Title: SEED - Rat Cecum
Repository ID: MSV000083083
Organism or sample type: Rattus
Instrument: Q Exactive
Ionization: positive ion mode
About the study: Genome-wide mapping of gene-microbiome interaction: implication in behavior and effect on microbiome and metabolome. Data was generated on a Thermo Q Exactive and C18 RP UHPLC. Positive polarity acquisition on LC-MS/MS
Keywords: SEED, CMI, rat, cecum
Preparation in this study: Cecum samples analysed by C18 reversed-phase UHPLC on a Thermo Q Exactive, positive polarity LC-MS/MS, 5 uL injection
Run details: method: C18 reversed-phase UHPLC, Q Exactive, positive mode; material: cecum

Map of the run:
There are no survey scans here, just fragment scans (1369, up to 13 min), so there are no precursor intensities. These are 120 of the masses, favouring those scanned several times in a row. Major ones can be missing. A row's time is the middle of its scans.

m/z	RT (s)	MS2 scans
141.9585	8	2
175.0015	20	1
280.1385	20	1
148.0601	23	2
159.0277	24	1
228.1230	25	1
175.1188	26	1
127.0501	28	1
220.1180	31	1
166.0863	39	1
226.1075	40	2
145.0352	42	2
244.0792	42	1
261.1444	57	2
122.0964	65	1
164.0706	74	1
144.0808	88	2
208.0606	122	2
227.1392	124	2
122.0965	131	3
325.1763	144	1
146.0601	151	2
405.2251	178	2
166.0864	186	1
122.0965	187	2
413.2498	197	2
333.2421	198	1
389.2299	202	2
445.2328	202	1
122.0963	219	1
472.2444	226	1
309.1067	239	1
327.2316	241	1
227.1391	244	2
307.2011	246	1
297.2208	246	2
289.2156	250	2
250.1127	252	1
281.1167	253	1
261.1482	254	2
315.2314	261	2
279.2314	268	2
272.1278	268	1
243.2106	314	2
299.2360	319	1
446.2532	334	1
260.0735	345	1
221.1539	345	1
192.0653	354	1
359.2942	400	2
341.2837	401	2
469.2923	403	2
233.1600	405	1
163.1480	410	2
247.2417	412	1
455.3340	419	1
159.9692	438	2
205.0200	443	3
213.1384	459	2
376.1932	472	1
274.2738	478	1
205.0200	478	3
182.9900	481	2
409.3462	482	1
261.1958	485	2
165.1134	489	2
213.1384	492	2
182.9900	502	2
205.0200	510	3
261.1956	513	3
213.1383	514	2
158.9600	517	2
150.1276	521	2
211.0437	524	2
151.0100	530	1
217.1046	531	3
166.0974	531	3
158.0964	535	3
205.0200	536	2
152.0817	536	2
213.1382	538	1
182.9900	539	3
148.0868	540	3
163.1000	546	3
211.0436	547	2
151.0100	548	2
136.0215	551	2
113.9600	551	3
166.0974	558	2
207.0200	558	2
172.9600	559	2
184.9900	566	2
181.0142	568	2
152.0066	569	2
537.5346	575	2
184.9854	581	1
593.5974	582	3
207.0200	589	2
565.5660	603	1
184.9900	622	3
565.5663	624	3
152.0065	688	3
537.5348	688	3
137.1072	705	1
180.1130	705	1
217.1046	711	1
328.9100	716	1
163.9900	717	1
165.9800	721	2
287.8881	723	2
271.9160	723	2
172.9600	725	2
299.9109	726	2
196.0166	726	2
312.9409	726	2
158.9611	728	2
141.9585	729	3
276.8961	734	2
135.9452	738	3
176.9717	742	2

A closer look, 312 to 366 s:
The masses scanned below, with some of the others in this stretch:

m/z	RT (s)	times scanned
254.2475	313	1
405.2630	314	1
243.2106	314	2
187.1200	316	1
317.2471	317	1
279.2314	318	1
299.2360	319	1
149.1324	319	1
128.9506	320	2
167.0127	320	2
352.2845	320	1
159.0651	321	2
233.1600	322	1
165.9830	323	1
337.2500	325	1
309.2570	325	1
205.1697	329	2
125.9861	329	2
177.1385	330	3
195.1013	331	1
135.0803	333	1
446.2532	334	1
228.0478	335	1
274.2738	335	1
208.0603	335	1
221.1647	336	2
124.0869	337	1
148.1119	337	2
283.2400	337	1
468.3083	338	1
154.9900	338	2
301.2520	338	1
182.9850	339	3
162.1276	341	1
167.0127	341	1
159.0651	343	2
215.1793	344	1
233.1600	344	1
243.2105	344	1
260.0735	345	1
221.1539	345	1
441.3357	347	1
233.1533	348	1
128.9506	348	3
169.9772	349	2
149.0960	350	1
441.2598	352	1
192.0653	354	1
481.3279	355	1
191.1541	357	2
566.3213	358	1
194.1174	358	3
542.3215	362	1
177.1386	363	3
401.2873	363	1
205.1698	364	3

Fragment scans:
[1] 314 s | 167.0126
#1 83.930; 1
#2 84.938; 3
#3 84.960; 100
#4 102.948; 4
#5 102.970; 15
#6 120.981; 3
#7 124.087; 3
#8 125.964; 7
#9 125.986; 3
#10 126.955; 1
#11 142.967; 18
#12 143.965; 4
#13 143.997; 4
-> Likely inorganic or metal-containing ion. Confidence 0.80.

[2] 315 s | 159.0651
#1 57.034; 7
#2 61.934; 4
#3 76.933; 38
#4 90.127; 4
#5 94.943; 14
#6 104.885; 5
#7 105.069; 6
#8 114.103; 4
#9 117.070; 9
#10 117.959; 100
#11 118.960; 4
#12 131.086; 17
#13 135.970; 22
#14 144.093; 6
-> Likely inorganic or metal-containing ion. Confidence 0.80.

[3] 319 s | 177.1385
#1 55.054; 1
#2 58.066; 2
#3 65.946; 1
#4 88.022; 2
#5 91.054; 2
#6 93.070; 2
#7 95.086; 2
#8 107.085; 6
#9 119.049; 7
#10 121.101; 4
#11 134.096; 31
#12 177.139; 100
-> Assigned product ions: 134.096 C9H12N+, 121.101 C9H13+, 107.085 C8H11+, 95.086 C7H11+, 91.054 C7H7+, 58.066 C3H8N+. Likely formula C11H16N2 ([M+H]+, ion C11H17N2+). Confidence 0.88.
Structure candidates for C11H16N2 [M+H]+, most likely first: 1-(3-Methylphenyl)piperazine, Cc1cccc(N2CCNCC2)c1 0.10; 1-(4-methylphenyl)piperazine, Cc1ccc(N2CCNCC2)cc1 0.06; Ortho-Methylphenylpiperazine, Cc1ccccc1N1CCNCC1 0.04; other 0.80

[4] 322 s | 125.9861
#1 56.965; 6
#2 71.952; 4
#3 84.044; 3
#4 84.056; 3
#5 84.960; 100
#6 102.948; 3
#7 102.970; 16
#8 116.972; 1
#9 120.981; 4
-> Likely calcium adduct ion: CaC3H4NO2+. Confidence 0.65.

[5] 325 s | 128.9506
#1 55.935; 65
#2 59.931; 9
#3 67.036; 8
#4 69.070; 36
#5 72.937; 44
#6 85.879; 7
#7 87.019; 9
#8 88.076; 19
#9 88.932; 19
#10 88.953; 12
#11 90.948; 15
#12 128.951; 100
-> Likely inorganic or metal-containing ion. Confidence 0.80.

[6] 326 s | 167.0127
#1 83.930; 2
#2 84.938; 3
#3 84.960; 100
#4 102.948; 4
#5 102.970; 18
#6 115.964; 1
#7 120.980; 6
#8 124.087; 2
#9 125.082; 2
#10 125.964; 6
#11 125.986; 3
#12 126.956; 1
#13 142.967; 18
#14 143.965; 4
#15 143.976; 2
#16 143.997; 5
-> Likely inorganic or metal-containing ion. Confidence 0.80.

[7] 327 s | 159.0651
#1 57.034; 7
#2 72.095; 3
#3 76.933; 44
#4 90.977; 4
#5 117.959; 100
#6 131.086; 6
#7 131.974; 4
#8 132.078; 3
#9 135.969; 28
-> Likely inorganic or metal-containing ion. Confidence 0.80.

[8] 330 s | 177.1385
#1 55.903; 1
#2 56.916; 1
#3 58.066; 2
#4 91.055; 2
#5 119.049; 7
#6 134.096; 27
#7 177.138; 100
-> Likely formula C11H16N2 ([M+H]+, ion C11H17N2+). Confidence 0.88.
Structure candidates for C11H16N2 [M+H]+, most likely first: 1-(3-Methylphenyl)piperazine, Cc1cccc(N2CCNCC2)c1 0.20; 1-(4-methylphenyl)piperazine, Cc1ccc(N2CCNCC2)cc1 0.05; Ortho-Methylphenylpiperazine, Cc1ccccc1N1CCNCC1 0.03; 1-methyl-3-phenylpiperazine, CN1CCNC(c2ccccc2)C1 0.03; other 0.69

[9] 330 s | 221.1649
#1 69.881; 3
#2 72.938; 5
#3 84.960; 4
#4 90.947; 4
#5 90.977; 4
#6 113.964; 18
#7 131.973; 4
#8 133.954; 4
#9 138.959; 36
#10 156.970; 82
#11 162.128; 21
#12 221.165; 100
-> Likely inorganic or metal-containing ion. Confidence 0.80.

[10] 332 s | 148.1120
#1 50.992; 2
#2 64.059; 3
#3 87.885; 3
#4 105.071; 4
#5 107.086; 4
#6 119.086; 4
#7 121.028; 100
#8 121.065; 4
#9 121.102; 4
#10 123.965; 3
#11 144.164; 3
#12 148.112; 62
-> Assigned product ions: 121.102 C9H13+, 119.086 C9H11+. Ion formula probably C10H14N+. Some main peaks are unassigned, so the spectrum may be mixed.

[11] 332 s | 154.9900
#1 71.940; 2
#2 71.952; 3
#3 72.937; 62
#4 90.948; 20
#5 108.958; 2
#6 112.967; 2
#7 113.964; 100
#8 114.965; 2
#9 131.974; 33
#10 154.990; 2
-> Likely inorganic or metal-containing ion. Confidence 0.80.

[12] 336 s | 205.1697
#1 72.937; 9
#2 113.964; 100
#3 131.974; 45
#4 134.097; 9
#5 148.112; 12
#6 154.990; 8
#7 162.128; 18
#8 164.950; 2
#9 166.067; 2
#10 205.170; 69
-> Ion formula probably C13H21N2+. This spectrum alone may not be enough to confirm it. Some main peaks are unassigned, so the spectrum may be mixed.

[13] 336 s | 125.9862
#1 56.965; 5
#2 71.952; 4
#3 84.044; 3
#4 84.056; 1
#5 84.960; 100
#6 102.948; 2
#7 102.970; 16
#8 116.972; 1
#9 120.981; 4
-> Likely calcium adduct ion: CaC3H4NO2+. Confidence 0.65.

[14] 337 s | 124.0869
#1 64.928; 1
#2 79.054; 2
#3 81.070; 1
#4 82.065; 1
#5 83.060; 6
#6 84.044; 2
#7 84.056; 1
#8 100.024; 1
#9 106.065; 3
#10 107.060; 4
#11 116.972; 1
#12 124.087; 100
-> Precursor loses NH3 to 107.060. Composition C6H10N3+; not identified further. A better scan would help confirm this. Confidence 0.98.

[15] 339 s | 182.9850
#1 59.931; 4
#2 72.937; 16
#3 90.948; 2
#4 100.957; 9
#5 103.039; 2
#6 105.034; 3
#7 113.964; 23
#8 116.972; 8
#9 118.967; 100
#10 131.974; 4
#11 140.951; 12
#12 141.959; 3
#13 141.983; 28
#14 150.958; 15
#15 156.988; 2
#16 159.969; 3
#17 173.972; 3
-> Likely inorganic or metal-containing ion. Confidence 0.80.

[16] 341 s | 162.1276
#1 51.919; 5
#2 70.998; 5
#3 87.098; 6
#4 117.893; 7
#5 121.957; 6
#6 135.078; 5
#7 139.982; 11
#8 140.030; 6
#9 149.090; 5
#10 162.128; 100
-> Ion formula probably C11H16N+. Possibly formed in the source.

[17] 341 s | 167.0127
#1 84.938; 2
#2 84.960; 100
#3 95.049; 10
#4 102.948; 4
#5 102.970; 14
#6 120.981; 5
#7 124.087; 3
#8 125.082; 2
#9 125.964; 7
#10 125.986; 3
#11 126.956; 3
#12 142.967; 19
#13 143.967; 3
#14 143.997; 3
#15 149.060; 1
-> Likely inorganic or metal-containing ion. Confidence 0.80.

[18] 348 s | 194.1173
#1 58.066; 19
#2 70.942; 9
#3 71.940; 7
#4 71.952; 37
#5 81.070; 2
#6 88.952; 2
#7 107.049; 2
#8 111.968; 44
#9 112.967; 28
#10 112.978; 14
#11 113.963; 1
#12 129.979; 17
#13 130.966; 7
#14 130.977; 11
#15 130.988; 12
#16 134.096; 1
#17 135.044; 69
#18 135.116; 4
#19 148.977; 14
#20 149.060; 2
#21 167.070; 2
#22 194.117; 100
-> Precursor loses C3H9N to 135.044. Assigned ions: 135.116 C10H15+, 135.044 C8H7O2+, 58.066 C3H8N+. Likely formula C11H16NO2 ([M]+, ion C11H16NO2+).

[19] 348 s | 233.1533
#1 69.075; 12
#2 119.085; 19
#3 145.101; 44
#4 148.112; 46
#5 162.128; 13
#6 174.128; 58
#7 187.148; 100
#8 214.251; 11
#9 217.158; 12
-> Precursor loses CH2O2 to 187.148. Composition C15H21O2+; not identified further. A better scan would help confirm this. Confidence 0.97.

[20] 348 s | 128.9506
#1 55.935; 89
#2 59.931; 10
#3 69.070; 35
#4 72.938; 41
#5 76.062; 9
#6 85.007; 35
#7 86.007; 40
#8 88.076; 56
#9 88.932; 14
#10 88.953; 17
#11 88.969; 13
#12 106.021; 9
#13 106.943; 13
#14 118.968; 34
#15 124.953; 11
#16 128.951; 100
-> Likely iron adduct ion: FeC2H3NO2+. A better scan would help confirm this. Confidence 0.95.

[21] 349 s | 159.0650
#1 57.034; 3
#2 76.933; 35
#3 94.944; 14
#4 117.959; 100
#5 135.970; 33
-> Likely inorganic or metal-containing ion. Confidence 0.80.

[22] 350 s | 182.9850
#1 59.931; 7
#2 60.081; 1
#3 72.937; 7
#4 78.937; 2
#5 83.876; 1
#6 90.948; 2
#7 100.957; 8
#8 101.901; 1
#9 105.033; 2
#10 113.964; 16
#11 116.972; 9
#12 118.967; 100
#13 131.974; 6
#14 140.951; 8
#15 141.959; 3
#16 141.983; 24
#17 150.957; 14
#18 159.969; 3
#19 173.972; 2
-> Likely inorganic or metal-containing ion. Confidence 0.80.

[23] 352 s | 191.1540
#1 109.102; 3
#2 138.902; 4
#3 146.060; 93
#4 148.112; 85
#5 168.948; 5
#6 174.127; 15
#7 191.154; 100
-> Precursor loses NH3 to 174.127. Likely formula C12H18N2 ([M+H]+, ion C12H19N2+). Confidence 0.88.

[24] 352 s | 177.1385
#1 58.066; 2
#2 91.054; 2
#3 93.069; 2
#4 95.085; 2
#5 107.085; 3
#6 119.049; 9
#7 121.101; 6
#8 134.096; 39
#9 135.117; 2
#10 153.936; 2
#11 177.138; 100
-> Likely formula C11H16N2 ([M+H]+, ion C11H17N2+). Confidence 0.87.
Structure candidates for C11H16N2 [M+H]+, most likely first: 1-(3-Methylphenyl)piperazine, Cc1cccc(N2CCNCC2)c1 0.20; 1-(4-methylphenyl)piperazine, Cc1ccc(N2CCNCC2)cc1 0.05; Ortho-Methylphenylpiperazine, Cc1ccccc1N1CCNCC1 0.03; 1-methyl-3-phenylpiperazine, CN1CCNC(c2ccccc2)C1 0.03; other 0.69

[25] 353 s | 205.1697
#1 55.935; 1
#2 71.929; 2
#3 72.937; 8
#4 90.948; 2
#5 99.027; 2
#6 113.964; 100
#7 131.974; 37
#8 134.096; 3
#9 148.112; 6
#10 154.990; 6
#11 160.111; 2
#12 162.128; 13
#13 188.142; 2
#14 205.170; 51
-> Ion formula probably C13H21N2+. This spectrum alone may not be enough to confirm it. Some main peaks are unassigned, so the spectrum may be mixed.

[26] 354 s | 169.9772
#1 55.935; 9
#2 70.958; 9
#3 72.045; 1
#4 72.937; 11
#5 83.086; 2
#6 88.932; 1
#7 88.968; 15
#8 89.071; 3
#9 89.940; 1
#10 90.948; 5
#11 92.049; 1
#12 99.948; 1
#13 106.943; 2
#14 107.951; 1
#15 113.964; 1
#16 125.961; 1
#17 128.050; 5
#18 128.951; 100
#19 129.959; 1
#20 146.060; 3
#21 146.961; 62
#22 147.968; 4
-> Likely inorganic or metal-containing ion. Confidence 0.80.

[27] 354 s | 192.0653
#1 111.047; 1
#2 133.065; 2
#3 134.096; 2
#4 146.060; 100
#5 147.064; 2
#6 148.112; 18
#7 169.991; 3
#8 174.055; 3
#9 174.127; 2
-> Precursor loses CH2O2 to 146.060. Likely (2-oxo-2,3-dihydro-1H-indol-3-yl)acetic acid, O=C(O)CC1C(O)=Nc2ccccc21 (C10H9NO3, [M+H]+). Confidence 0.74. Likely class: Indoles and derivatives.
Structure candidates for C10H9NO3 [M+H]+, most likely first: (2-oxo-2,3-dihydro-1H-indol-3-yl)acetic acid, O=C(O)CC1C(O)=Nc2ccccc21 0.74; 4-hydroxy-1,2-dihydroquinoline-2-carboxylic acid, O=C(O)C1C=C(O)c2ccccc2N1 0.03; other 0.23

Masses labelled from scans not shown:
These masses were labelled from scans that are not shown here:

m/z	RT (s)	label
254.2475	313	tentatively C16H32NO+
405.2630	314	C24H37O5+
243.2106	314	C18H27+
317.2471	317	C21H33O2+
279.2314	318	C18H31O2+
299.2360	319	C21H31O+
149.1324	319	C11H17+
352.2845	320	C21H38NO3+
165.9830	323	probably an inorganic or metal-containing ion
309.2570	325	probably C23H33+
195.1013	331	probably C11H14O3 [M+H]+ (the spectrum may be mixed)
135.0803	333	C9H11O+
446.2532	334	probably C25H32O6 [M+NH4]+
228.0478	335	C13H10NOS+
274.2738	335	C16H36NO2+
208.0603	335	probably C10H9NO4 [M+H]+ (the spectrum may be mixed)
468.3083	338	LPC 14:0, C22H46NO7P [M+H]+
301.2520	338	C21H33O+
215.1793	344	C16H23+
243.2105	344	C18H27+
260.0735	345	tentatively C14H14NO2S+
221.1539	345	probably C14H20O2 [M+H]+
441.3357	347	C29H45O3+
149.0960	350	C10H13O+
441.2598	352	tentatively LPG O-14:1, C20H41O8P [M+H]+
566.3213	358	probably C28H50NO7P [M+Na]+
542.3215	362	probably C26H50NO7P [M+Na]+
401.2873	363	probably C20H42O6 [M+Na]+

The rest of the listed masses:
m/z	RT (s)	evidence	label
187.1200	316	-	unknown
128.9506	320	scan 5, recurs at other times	probably an inorganic or metal-containing ion (perhaps background, or a peak's tail)
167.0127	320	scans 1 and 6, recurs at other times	probably an inorganic or metal-containing ion (perhaps background, or a peak's tail)
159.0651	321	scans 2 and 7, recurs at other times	probably an inorganic or metal-containing ion (perhaps background, or a peak's tail)
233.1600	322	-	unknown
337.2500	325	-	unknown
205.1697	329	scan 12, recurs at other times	tentatively C13H21N2+ (the spectrum may be mixed) (perhaps background, or a peak's tail)
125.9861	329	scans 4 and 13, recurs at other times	probably a calcium adduct ion (perhaps background, or a peak's tail)
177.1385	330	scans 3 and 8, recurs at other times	probably C11H16N2 [M+H]+ (perhaps background, or a peak's tail)
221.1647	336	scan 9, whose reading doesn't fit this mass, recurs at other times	unknown (perhaps background, or a peak's tail)
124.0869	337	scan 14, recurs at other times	probably C6H10N3+ (perhaps background, or a peak's tail)
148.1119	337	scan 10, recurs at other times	tentatively C10H14N+ (the spectrum may be mixed) (perhaps background, or a peak's tail)
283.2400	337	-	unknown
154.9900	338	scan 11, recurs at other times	probably an inorganic or metal-containing ion (perhaps background, or a peak's tail)
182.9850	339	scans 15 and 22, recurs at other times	probably an inorganic or metal-containing ion (perhaps background, or a peak's tail)
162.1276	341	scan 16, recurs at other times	tentatively C11H16N+ (perhaps background, or a peak's tail)
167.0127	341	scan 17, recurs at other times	probably an inorganic or metal-containing ion (perhaps background, or a peak's tail)
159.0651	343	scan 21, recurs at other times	probably an inorganic or metal-containing ion (perhaps background, or a peak's tail)
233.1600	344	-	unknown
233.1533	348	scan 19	probably C15H21O2+
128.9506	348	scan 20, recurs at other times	probably an iron adduct ion (perhaps background, or a peak's tail)
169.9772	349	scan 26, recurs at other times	probably an inorganic or metal-containing ion (perhaps background, or a peak's tail)
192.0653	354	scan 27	likely (2-oxo-2,3-dihydro-1H-indol-3-yl)acetic acid, C10H9NO3 [M+H]+
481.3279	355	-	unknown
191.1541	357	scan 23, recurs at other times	probably C12H18N2 [M+H]+ (perhaps background, or a peak's tail)
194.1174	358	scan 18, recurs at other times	probably C11H16NO2 [M]+ (perhaps background, or a peak's tail)
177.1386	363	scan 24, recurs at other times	probably C11H16N2 [M+H]+ (perhaps background, or a peak's tail)
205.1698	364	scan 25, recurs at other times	tentatively C13H21N2+ (the spectrum may be mixed) (perhaps background, or a peak's tail)